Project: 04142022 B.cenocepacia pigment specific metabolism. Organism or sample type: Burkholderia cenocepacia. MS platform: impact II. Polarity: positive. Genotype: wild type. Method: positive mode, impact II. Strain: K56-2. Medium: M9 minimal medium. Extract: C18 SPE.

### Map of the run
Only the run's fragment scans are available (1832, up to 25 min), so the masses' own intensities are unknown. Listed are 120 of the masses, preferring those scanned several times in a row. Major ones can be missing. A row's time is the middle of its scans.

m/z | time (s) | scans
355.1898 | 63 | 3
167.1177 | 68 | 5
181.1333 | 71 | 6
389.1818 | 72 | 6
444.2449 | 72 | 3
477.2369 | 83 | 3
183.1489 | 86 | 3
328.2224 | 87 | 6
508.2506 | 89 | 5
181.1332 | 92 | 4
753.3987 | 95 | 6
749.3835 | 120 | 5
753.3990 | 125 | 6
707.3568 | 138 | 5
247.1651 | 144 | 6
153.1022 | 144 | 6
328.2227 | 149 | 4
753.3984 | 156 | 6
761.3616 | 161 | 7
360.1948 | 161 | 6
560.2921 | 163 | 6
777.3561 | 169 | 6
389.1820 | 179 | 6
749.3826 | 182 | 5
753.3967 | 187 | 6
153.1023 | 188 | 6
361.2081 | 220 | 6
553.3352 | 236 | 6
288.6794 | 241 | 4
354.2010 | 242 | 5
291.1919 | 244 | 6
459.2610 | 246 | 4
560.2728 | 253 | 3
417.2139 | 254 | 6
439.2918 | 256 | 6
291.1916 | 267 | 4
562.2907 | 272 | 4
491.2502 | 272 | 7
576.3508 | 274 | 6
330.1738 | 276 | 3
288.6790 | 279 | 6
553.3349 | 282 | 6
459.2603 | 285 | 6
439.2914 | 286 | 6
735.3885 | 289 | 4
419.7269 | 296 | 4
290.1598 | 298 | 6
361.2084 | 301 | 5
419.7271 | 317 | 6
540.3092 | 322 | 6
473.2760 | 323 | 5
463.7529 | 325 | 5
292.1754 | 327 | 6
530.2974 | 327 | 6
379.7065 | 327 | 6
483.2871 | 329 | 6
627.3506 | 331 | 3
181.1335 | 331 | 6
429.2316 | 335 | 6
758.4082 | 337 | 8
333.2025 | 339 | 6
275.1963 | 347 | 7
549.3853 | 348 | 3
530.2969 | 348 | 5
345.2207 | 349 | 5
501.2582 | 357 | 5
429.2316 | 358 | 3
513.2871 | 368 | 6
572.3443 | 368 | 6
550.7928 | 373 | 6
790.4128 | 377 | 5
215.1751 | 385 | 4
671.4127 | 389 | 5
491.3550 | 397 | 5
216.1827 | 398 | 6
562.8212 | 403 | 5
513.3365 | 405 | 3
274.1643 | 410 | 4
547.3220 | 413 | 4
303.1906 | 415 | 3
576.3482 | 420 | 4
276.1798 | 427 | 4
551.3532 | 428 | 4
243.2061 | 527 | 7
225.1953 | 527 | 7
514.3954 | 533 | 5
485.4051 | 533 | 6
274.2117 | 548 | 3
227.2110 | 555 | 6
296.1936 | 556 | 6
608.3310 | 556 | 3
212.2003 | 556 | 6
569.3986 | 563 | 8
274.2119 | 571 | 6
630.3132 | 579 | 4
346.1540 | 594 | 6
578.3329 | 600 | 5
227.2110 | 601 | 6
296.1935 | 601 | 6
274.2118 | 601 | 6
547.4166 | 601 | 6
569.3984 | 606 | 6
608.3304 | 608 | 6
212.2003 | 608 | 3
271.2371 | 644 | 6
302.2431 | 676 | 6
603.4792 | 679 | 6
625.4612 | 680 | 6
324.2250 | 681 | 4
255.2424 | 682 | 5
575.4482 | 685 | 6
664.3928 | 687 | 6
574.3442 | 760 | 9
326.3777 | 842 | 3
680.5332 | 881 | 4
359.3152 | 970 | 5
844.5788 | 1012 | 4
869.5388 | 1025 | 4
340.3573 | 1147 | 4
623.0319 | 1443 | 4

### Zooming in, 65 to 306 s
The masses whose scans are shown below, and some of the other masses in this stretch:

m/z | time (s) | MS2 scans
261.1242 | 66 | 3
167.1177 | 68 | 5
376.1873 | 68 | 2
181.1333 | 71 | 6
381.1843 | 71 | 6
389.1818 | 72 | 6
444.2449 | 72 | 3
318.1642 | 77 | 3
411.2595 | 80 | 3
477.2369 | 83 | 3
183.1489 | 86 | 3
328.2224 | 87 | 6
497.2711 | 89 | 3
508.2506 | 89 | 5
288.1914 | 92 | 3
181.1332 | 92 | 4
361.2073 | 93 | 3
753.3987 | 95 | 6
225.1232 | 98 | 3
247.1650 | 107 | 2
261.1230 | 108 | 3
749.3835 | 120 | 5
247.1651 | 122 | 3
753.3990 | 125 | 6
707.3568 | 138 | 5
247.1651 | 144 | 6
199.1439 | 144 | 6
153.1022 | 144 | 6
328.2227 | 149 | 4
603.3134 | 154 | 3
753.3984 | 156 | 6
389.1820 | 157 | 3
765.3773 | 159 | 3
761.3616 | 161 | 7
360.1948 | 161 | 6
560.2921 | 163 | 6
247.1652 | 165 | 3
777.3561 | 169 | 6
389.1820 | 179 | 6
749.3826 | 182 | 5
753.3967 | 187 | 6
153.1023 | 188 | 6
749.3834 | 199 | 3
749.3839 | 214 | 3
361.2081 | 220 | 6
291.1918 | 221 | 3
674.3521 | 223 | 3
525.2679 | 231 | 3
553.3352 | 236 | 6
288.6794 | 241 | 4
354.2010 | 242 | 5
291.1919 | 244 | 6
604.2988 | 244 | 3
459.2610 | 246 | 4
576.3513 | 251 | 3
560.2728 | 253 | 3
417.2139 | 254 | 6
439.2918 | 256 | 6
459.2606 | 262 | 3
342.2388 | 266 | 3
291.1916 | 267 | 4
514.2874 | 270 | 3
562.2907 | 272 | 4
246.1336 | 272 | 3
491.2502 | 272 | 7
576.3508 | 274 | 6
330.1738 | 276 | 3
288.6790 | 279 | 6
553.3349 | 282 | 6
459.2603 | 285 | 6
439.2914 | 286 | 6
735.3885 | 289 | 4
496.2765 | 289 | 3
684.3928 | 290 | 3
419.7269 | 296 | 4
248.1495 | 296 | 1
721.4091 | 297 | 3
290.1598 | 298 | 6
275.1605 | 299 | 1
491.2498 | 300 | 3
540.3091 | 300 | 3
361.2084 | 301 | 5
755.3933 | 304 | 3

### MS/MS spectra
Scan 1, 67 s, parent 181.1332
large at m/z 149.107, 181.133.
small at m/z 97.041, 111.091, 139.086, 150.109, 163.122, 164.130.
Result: Likely formula C10H16N2O ([M+H]+, ion C10H17N2O+).
Annotated peaks:
111.091 = C6H11N2+
139.086 = C7H11N2O+
149.107 = C9H13N2+
163.122 = C10H15N2+
181.133 = C10H17N2O+ precursor

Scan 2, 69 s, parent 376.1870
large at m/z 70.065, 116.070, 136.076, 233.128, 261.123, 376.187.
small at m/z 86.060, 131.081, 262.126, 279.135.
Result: Likely formula C19H25N3O5 ([M+H]+, ion C19H26N3O5+).
Annotated peaks:
70.065 = C4H8N+
86.060 = C4H8NO+
116.070 = C5H10NO2+
131.081 = C5H11N2O2+
136.076 = C8H10NO+
233.128 = C13H17N2O2+
261.123 = C14H17N2O3+
279.135 = C14H19N2O4+
376.187 = C19H26N3O5+ precursor
Candidates for C19H25N3O5 [M+H]+, with the chance of each:
46% Pro-Tyr-Pro, O=C(NC(Cc1ccc(O)cc1)C(=O)N1CCCC1C(=O)O)C1CCCN1
6% Tyr-Pro-Pro, NC(Cc1ccc(O)cc1)C(=O)N1CCCC1C(=O)N1CCCC1C(=O)O
48% other

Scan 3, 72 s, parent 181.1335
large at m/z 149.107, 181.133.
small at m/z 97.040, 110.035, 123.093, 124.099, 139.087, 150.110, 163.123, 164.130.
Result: Likely formula C10H16N2O ([M+H]+, ion C10H17N2O+).
Annotated peaks:
97.040 = C4H5N2O+
123.093 = C7H11N2+
139.087 = C7H11N2O+
149.107 = C9H13N2+
163.123 = C10H15N2+
181.133 = C10H17N2O+ precursor

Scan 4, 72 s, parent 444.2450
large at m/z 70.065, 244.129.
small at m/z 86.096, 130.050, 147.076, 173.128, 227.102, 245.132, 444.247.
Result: Likely formula C19H33N5O7 ([M+H]+, ion C19H34N5O7+).
Annotated peaks:
70.065 = C4H8N+
86.096 = C5H12N+
130.050 = C5H8NO3+
147.076 = C5H11N2O3+
173.128 = C8H17N2O2+
244.129 = C10H18N3O4+
444.247 = C19H34N5O7+ precursor
Candidates for C19H33N5O7 [M+H]+, with the chance of each:
13% CCC(C)C(NC(=O)C(N)CO)C(=O)N1CCCC1C(=O)NC(CCC(N)=O)C(=O)O (in silico)
6% CC(C)CC(NC(=O)C(N)CO)C(=O)N1CCCC1C(=O)NC(CCC(N)=O)C(=O)O (in silico)
81% other

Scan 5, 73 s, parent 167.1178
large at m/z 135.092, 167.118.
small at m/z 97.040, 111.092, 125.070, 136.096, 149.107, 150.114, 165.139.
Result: Likely formula C9H14N2O ([M+H]+, ion C9H15N2O+).
Annotated peaks:
97.040 = C4H5N2O+
111.092 = C6H11N2+
125.070 = C6H9N2O+
135.092 = C8H11N2+
149.107 = C9H13N2+
167.118 = C9H15N2O+ precursor

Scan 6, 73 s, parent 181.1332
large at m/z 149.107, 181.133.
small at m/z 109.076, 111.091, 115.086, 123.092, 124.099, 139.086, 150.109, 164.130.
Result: Likely formula C10H16N2O ([M+H]+, ion C10H17N2O+).
Annotated peaks:
109.076 = C6H9N2+
111.091 = C6H11N2+
115.086 = C5H11N2O+
123.092 = C7H11N2+
139.086 = C7H11N2O+
149.107 = C9H13N2+
181.133 = C10H17N2O+ precursor

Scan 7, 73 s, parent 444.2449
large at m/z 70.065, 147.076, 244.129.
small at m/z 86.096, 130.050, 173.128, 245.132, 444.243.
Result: Likely formula C19H33N5O7 ([M+H]+, ion C19H34N5O7+).
Annotated peaks:
70.065 = C4H8N+
86.096 = C5H12N+
130.050 = C5H8NO3+
147.076 = C5H11N2O3+
173.128 = C8H17N2O2+
244.129 = C10H18N3O4+
444.243 = C19H34N5O7+ precursor
Candidates for C19H33N5O7 [M+H]+, with the chance of each:
13% CCC(C)C(NC(=O)C(N)CO)C(=O)N1CCCC1C(=O)NC(CCC(N)=O)C(=O)O (in silico)
6% CC(C)CC(NC(=O)C(N)CO)C(=O)N1CCCC1C(=O)NC(CCC(N)=O)C(=O)O (in silico)
81% other

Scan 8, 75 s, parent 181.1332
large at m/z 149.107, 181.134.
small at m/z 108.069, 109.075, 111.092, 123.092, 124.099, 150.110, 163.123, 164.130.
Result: Likely formula C10H16N2O ([M+H]+, ion C10H17N2O+).
Annotated peaks:
109.075 = C6H9N2+
111.092 = C6H11N2+
123.092 = C7H11N2+
149.107 = C9H13N2+
163.123 = C10H15N2+
181.134 = C10H17N2O+ precursor

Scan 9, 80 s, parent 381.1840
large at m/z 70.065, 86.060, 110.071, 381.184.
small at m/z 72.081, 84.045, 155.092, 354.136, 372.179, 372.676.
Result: C17H26FN6OS+ fits the precursor's mass; [M+H]+ of C17H25FN6OS. Structure not assigned.
Annotated peaks:
70.065 = C4H8N+
72.081 = C4H10N+
84.045 = C4H6NO+
86.060 = C4H8NO+
110.071 = C5H8N3+
155.092 = C6H11N4O+
381.184 = C17H26FN6OS+ precursor

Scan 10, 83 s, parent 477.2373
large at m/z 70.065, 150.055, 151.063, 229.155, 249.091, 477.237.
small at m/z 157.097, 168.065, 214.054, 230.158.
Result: Likely formula C20H36N4O7S ([M+H]+, ion C20H37N4O7S+). Class: Polypeptides.
Annotated peaks:
70.065 = C4H8N+
150.055 = C8H8NO2+
151.063 = C8H9NO2+•
157.097 = C7H13N2O2+
168.065 = C8H10NO3+
214.054 = C9H12NO3S+
229.155 = C11H21N2O3+
477.237 = C20H37N4O7S+ precursor

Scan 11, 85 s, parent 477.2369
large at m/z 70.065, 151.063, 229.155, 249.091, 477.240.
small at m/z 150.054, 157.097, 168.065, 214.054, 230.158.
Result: Likely formula C20H36N4O7S ([M+H]+, ion C20H37N4O7S+). Class: Polypeptides.
Annotated peaks:
70.065 = C4H8N+
150.054 = C8H8NO2+
151.063 = C8H9NO2+•
157.097 = C7H13N2O2+
168.065 = C8H10NO3+
214.054 = C9H12NO3S+
229.155 = C11H21N2O3+
477.240 = C20H37N4O7S+ precursor

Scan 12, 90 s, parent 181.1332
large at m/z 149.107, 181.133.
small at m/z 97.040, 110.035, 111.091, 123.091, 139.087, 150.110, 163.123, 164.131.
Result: Composition C10H17N2O+; not identified further.
Annotated peaks:
97.040 = C4H5N2O+
111.091 = C6H11N2+
139.087 = C7H11N2O+
149.107 = C9H13N2+
163.123 = C10H15N2+
181.133 = C10H17N2O+ precursor

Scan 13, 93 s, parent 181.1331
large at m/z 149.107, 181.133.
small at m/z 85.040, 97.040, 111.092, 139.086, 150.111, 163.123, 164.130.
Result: Composition C10H17N2O+; not identified further.
Annotated peaks:
97.040 = C4H5N2O+
111.092 = C6H11N2+
139.086 = C7H11N2O+
149.107 = C9H13N2+
163.123 = C10H15N2+
181.133 = C10H17N2O+ precursor

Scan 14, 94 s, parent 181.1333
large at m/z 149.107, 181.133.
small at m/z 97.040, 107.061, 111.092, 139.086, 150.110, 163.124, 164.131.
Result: Composition C10H17N2O+; not identified further.
Annotated peaks:
97.040 = C4H5N2O+
111.092 = C6H11N2+
139.086 = C7H11N2O+
149.107 = C9H13N2+
163.124 = C10H15N2+
181.133 = C10H17N2O+ precursor

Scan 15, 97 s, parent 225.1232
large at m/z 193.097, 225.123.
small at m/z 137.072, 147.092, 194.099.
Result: Likely formula C11H16N2O3 ([M+H]+, ion C11H17N2O3+).
Annotated peaks:
137.072 = C7H9N2O+
147.092 = C9H11N2+
193.097 = C10H13N2O2+
225.123 = C11H17N2O3+ precursor

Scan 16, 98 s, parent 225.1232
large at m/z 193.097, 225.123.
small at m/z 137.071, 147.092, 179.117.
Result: Likely formula C11H16N2O3 ([M+H]+, ion C11H17N2O3+).
Annotated peaks:
137.071 = C7H9N2O+
147.092 = C9H11N2+
179.117 = C10H15N2O+
193.097 = C10H13N2O2+
225.123 = C11H17N2O3+ precursor

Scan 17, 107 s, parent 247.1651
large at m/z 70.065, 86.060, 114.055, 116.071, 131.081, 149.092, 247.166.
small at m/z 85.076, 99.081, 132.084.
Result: Composition C11H23N2O4+; not identified further. Class: Carboxylic acids and derivatives.
Annotated peaks:
70.065 = C4H8N+
85.076 = C4H9N2+
86.060 = C4H8NO+
99.081 = C6H11O+
114.055 = C5H8NO2+
116.071 = C5H10NO2+
131.081 = C5H11N2O2+
149.092 = C5H13N2O3+
247.166 = C11H23N2O4+ precursor

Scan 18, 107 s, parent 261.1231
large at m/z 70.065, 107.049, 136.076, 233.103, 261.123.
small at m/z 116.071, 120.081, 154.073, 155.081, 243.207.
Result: C14H16N2O3, [M+H]+: cyclo(tyrosyl-prolyl) or an isomer (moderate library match). O=C1C(Cc2ccc(O)cc2)N=C(O)C2CCCN12. Compound class: Organic acids and derivatives > Carboxylic acids and derivatives.
Annotated peaks:
70.065 = C4H8N+
107.049 = C7H7O+
136.076 = C8H10NO+
154.073 = C7H10N2O2+•
155.081 = C7H11N2O2+
261.123 = C14H17N2O3+ precursor

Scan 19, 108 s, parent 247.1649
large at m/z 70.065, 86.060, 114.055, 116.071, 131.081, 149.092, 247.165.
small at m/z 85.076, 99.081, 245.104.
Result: Likely formula C11H22N2O4 ([M+H]+, ion C11H23N2O4+). Class: Carboxylic acids and derivatives.
Annotated peaks:
70.065 = C4H8N+
85.076 = C4H9N2+
86.060 = C4H8NO+
99.081 = C6H11O+
114.055 = C5H8NO2+
116.071 = C5H10NO2+
131.081 = C5H11N2O2+
149.092 = C5H13N2O3+
247.165 = C11H23N2O4+ precursor
Candidates for C11H22N2O4 [M+H]+, with the chance of each:
19% 2-amino-5-[hexanoyl(hydroxy)amino]pentanoic acid, CCCCCC(=O)N(O)CCCC(N)C(=O)O
81% other

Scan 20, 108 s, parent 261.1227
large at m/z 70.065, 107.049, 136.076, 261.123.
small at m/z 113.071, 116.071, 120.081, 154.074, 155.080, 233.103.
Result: Formula C14H16N2O3, ion [M+H]+. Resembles cyclo(tyrosyl-prolyl) (O=C1C(Cc2ccc(O)cc2)N=C(O)C2CCCN12) but not peak for peak; possibly an isomer. Belongs to Carboxylic acids and derivatives.
Annotated peaks:
70.065 = C4H8N+
107.049 = C7H7O+
113.071 = C5H9N2O+
136.076 = C8H10NO+
154.074 = C7H10N2O2+•
155.080 = C7H11N2O2+
261.123 = C14H17N2O3+ precursor

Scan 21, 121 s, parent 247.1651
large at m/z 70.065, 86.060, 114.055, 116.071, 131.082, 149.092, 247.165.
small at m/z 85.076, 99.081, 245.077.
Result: Likely formula C11H22N2O4 ([M+H]+, ion C11H23N2O4+). Class: Carboxylic acids and derivatives.
Annotated peaks:
70.065 = C4H8N+
85.076 = C4H9N2+
86.060 = C4H8NO+
99.081 = C6H11O+
114.055 = C5H8NO2+
116.071 = C5H10NO2+
131.082 = C5H11N2O2+
149.092 = C5H13N2O3+
247.165 = C11H23N2O4+ precursor
Candidates for C11H22N2O4 [M+H]+, with the chance of each:
19% 2-amino-5-[hexanoyl(hydroxy)amino]pentanoic acid, CCCCCC(=O)N(O)CCCC(N)C(=O)O
81% other

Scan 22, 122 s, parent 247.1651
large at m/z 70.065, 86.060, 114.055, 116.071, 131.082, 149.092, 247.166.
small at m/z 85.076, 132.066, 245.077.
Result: Likely formula C11H22N2O4 ([M+H]+, ion C11H23N2O4+). Class: Carboxylic acids and derivatives.
Annotated peaks:
70.065 = C4H8N+
85.076 = C4H9N2+
86.060 = C4H8NO+
114.055 = C5H8NO2+
116.071 = C5H10NO2+
131.082 = C5H11N2O2+
132.066 = C5H10NO3+
149.092 = C5H13N2O3+
247.166 = C11H23N2O4+ precursor
Candidates for C11H22N2O4 [M+H]+, with the chance of each:
19% 2-amino-5-[hexanoyl(hydroxy)amino]pentanoic acid, CCCCCC(=O)N(O)CCCC(N)C(=O)O
81% other

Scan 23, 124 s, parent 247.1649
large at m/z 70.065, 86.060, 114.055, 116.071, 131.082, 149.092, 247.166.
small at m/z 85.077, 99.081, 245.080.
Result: Likely formula C11H22N2O4 ([M+H]+, ion C11H23N2O4+). Class: Carboxylic acids and derivatives.
Annotated peaks:
70.065 = C4H8N+
85.077 = C4H9N2+
86.060 = C4H8NO+
99.081 = C6H11O+
114.055 = C5H8NO2+
116.071 = C5H10NO2+
131.082 = C5H11N2O2+
149.092 = C5H13N2O3+
247.166 = C11H23N2O4+ precursor
Candidates for C11H22N2O4 [M+H]+, with the chance of each:
19% 2-amino-5-[hexanoyl(hydroxy)amino]pentanoic acid, CCCCCC(=O)N(O)CCCC(N)C(=O)O
81% other

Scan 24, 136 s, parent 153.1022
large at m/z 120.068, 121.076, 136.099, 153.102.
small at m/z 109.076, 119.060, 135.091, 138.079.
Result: Likely formula C8H12N2O ([M+H]+, ion C8H13N2O+).
Annotated peaks:
109.076 = C6H9N2+
119.060 = C7H7N2+
120.068 = C7H8N2+•
121.076 = C7H9N2+
135.091 = C8H11N2+
136.099 = C8H12N2+•
138.079 = C7H10N2O+•
153.102 = C8H13N2O+ precursor

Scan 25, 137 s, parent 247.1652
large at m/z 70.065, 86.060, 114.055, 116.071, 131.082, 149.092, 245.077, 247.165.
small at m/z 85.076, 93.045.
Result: Likely formula C11H22N2O4 ([M+H]+, ion C11H23N2O4+). Class: Carboxylic acids and derivatives.
Annotated peaks:
70.065 = C4H8N+
85.076 = C4H9N2+
86.060 = C4H8NO+
93.045 = C5H5N2+
114.055 = C5H8NO2+
116.071 = C5H10NO2+
131.082 = C5H11N2O2+
149.092 = C5H13N2O3+
247.165 = C11H23N2O4+ precursor
Candidates for C11H22N2O4 [M+H]+, with the chance of each:
19% 2-amino-5-[hexanoyl(hydroxy)amino]pentanoic acid, CCCCCC(=O)N(O)CCCC(N)C(=O)O
81% other

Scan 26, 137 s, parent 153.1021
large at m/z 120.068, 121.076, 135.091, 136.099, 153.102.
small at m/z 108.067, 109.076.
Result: Likely formula C8H12N2O ([M+H]+, ion C8H13N2O+). Class: Diazines.
Annotated peaks:
108.067 = C6H8N2+•
109.076 = C6H9N2+
120.068 = C7H8N2+•
121.076 = C7H9N2+
135.091 = C8H11N2+
136.099 = C8H12N2+•
153.102 = C8H13N2O+ precursor

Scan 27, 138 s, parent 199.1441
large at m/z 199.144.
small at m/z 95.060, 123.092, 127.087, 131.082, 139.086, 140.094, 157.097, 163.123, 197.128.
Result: Best ion formula, uncertain: C10H19N2O2+.
Annotated peaks:
95.060 = C5H7N2+
123.092 = C7H11N2+
127.087 = C6H11N2O+
131.082 = C5H11N2O2+
139.086 = C7H11N2O+
157.097 = C7H13N2O2+
163.123 = C10H15N2+
199.144 = C10H19N2O2+ precursor

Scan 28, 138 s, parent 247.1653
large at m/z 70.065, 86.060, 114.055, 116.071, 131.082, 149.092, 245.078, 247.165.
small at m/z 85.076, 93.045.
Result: Likely formula C11H22N2O4 ([M+H]+, ion C11H23N2O4+). Class: Carboxylic acids and derivatives.
Annotated peaks:
70.065 = C4H8N+
85.076 = C4H9N2+
86.060 = C4H8NO+
93.045 = C5H5N2+
114.055 = C5H8NO2+
116.071 = C5H10NO2+
131.082 = C5H11N2O2+
149.092 = C5H13N2O3+
247.165 = C11H23N2O4+ precursor
Candidates for C11H22N2O4 [M+H]+, with the chance of each:
19% 2-amino-5-[hexanoyl(hydroxy)amino]pentanoic acid, CCCCCC(=O)N(O)CCCC(N)C(=O)O
81% other

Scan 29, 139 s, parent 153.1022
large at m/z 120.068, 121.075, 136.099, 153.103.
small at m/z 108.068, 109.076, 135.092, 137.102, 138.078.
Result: Likely formula C8H12N2O ([M+H]+, ion C8H13N2O+). Class: Diazines.
Annotated peaks:
108.068 = C6H8N2+•
109.076 = C6H9N2+
120.068 = C7H8N2+•
121.075 = C7H9N2+
135.092 = C8H11N2+
136.099 = C8H12N2+•
138.078 = C7H10N2O+•
153.103 = C8H13N2O+ precursor

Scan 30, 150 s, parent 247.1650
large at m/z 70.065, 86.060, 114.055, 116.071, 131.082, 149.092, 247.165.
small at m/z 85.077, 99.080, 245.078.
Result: Likely formula C11H22N2O4 ([M+H]+, ion C11H23N2O4+). Class: Carboxylic acids and derivatives.
Annotated peaks:
70.065 = C4H8N+
85.077 = C4H9N2+
86.060 = C4H8NO+
99.080 = C6H11O+
114.055 = C5H8NO2+
116.071 = C5H10NO2+
131.082 = C5H11N2O2+
149.092 = C5H13N2O3+
247.165 = C11H23N2O4+ precursor
Candidates for C11H22N2O4 [M+H]+, with the chance of each:
19% 2-amino-5-[hexanoyl(hydroxy)amino]pentanoic acid, CCCCCC(=O)N(O)CCCC(N)C(=O)O
81% other

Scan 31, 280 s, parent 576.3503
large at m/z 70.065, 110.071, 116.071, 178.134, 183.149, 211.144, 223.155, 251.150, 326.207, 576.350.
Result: Likely formula C28H45N7O6 ([M+H]+, ion C28H46N7O6+). Class: Polypeptides.
Annotated peaks:
70.065 = C4H8N+
110.071 = C5H8N3+
116.071 = C5H10NO2+
178.134 = C10H16N3+
183.149 = C10H19N2O+
211.144 = C11H19N2O2+
576.350 = C28H46N7O6+ precursor

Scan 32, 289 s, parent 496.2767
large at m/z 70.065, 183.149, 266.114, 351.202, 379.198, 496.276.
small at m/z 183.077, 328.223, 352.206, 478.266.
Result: Likely formula C23H37N5O7 ([M+H]+, ion C23H38N5O7+). Class: Polypeptides.
Annotated peaks:
70.065 = C4H8N+
183.077 = C8H11N2O3+
183.149 = C10H19N2O+
266.114 = C12H16N3O4+
328.223 = C16H30N3O4+
351.202 = C17H27N4O4+
379.198 = C18H27N4O5+
478.266 = C23H36N5O6+
496.276 = C23H38N5O7+ precursor
Candidates for C23H37N5O7 [M+H]+, with the chance of each:
8% CCC(C)C(NC(=O)C1CCCN1C(=O)CNC(=O)C1CCC(=O)N1)C(=O)NC(C(=O)O)C(C)C (in silico)
6% CC(C)CC(NC(=O)C1CCCN1C(=O)CNC(=O)C1CCC(=O)N1)C(=O)NC(C(=O)O)C(C)C (in silico)
86% other

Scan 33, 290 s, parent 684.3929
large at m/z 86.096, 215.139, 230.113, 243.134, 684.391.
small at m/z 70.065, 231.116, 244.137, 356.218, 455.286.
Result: Likely formula C31H53N7O10 ([M+H]+, ion C31H54N7O10+). Class: Carboxylic acids and derivatives.
Annotated peaks:
70.065 = C4H8N+
86.096 = C5H12N+
215.139 = C10H19N2O3+
684.391 = C31H54N7O10+ precursor

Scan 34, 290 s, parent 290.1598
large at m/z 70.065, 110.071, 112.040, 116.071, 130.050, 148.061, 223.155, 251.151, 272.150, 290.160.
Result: Likely formula C13H23NO6 ([M+H]+, ion C13H24NO6+). Class: Carboxylic acids and derivatives.
Annotated peaks:
70.065 = C4H8N+
112.040 = C5H6NO2+
116.071 = C5H10NO2+
130.050 = C5H8NO3+
148.061 = C5H10NO4+
223.155 = C10H23O5+
272.150 = C13H22NO5+
290.160 = C13H24NO6+ precursor
Candidates for C13H23NO6 [M+H]+, with the chance of each:
13% 2-(3-hydroxyoctanoylamino)pentanedioic acid, CCCCCC(O)CC(=O)NC(CCC(=O)O)C(=O)O (in silico)
87% other

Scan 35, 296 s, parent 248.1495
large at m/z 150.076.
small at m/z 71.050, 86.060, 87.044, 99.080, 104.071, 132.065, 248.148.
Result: Likely formula C11H21NO5 ([M+H]+, ion C11H22NO5+).
Annotated peaks:
71.050 = C4H7O+
86.060 = C4H8NO+
87.044 = C4H7O2+
99.080 = C6H11O+
104.071 = C4H10NO2+
132.065 = C5H10NO3+
150.076 = C5H12NO4+
248.148 = C11H22NO5+ precursor

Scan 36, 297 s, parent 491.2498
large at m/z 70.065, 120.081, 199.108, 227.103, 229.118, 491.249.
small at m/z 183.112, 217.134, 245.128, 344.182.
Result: Likely formula C24H34N4O7 ([M+H]+, ion C24H35N4O7+). Class: Polypeptides.
Annotated peaks:
70.065 = C4H8N+
120.081 = C8H10N+
183.112 = C9H15N2O2+
199.108 = C9H15N2O3+
217.134 = C13H17N2O+
227.103 = C10H15N2O4+
229.118 = C10H17N2O4+
245.128 = C14H17N2O2+
344.182 = C15H26N3O6+
491.249 = C24H35N4O7+ precursor
Candidates for C24H34N4O7 [M+H]+, with the chance of each:
23% CC(C)C(NC(=O)C(CCC(=O)O)NC(=O)C1CCCN1C(=O)C(N)Cc1ccccc1)C(=O)O (in silico)
77% other

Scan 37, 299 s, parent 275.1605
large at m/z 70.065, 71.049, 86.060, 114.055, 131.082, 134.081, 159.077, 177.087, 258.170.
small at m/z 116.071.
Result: Likely formula C12H22N2O5 ([M+H]+, ion C12H23N2O5+). Class: Carboxylic acids and derivatives.
Annotated peaks:
70.065 = C4H8N+
71.049 = C4H7O+
86.060 = C4H8NO+
114.055 = C5H8NO2+
116.071 = C5H10NO2+
131.082 = C5H11N2O2+
134.081 = C5H12NO3+
159.077 = C6H11N2O3+
177.087 = C6H13N2O4+

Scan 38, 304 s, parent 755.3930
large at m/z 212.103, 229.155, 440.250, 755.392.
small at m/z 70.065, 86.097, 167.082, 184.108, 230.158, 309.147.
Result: Likely formula C33H54N8O12 ([M+H]+, ion C33H55N8O12+).
Annotated peaks:
70.065 = C4H8N+
86.097 = C5H12N+
167.082 = C8H11N2O2+
184.108 = C8H14N3O2+
212.103 = C9H14N3O3+
229.155 = C11H21N2O3+
755.392 = C33H55N8O12+ precursor

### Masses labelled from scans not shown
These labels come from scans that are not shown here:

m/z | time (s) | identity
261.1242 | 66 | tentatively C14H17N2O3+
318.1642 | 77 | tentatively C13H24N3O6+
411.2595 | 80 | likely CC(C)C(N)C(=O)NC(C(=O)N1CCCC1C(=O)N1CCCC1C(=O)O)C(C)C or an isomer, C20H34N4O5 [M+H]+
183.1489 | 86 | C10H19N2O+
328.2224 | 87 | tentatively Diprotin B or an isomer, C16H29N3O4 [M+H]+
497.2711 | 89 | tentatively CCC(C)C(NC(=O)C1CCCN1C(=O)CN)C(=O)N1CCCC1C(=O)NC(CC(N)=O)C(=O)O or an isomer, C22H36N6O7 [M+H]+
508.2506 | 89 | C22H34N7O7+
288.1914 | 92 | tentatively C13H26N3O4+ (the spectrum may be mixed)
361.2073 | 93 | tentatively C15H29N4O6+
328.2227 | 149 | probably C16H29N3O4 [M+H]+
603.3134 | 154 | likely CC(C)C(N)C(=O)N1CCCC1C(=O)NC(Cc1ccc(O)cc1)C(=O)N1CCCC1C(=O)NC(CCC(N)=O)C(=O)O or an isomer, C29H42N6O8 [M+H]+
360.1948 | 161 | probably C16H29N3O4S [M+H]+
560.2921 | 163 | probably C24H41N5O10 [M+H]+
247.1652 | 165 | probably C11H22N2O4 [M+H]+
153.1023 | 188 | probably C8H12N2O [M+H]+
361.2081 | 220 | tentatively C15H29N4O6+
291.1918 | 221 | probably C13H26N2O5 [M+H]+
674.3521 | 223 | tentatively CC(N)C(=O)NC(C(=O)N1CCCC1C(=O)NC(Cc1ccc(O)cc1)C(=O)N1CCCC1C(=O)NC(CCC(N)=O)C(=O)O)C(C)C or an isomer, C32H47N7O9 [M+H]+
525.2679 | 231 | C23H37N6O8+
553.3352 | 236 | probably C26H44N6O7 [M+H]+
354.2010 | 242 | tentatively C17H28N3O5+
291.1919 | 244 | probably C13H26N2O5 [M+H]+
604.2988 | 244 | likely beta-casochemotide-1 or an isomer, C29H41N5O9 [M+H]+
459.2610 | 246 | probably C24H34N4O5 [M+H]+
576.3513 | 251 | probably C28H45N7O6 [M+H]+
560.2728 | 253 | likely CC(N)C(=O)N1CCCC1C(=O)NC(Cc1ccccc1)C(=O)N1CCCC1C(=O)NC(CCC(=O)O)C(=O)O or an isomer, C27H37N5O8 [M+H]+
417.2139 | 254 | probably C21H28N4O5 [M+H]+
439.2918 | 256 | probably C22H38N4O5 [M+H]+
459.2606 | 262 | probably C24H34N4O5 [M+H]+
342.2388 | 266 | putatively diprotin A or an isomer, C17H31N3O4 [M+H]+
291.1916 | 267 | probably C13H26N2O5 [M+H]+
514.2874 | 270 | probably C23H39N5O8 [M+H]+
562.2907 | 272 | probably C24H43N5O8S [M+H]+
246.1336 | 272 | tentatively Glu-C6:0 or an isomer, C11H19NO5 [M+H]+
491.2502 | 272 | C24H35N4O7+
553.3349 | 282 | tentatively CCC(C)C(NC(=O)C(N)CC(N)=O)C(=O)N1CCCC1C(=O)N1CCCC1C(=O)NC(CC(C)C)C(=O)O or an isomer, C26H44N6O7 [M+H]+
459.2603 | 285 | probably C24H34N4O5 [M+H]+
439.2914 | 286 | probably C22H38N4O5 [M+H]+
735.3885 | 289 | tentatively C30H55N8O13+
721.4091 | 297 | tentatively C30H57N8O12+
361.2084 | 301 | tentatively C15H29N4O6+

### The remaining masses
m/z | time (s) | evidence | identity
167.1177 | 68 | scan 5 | probably C9H14N2O [M+H]+
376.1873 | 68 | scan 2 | probably C19H25N3O5 [M+H]+
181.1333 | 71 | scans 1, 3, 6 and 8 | probably C10H16N2O [M+H]+
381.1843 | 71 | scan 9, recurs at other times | probably C17H25FN6OS [M+H]+ (perhaps background, or a peak's tail)
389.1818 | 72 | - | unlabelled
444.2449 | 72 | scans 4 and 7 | probably C19H33N5O7 [M+H]+
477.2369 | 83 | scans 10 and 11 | probably C20H36N4O7S [M+H]+
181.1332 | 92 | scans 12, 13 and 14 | C10H17N2O+
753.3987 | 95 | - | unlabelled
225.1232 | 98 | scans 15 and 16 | probably C11H16N2O3 [M+H]+
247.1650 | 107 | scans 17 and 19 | probably C11H22N2O4 [M+H]+
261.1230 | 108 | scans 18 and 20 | tentatively cyclo(tyrosyl-prolyl) or an isomer, C14H16N2O3 [M+H]+
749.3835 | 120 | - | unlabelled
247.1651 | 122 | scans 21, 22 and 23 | probably C11H22N2O4 [M+H]+
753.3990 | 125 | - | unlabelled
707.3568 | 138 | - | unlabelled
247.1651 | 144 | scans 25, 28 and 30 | probably C11H22N2O4 [M+H]+
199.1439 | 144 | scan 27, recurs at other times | tentatively C10H19N2O2+ (perhaps background, or a peak's tail)
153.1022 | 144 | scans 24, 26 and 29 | probably C8H12N2O [M+H]+
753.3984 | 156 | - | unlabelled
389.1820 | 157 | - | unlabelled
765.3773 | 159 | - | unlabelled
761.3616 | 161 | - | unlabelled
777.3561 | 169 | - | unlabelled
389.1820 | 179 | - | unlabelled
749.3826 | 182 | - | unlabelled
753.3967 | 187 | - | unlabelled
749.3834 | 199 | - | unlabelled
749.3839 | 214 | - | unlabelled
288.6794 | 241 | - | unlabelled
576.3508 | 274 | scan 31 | probably C28H45N7O6 [M+H]+
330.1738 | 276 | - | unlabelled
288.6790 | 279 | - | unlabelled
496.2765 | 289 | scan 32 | probably C23H37N5O7 [M+H]+
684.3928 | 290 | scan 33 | probably C31H53N7O10 [M+H]+
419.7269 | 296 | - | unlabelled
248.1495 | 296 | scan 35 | probably C11H21NO5 [M+H]+
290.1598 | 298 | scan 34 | probably C13H23NO6 [M+H]+
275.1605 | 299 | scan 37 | probably C12H22N2O5 [M+H]+
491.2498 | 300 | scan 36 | probably C24H34N4O7 [M+H]+
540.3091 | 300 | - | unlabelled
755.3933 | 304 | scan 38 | probably C33H54N8O12 [M+H]+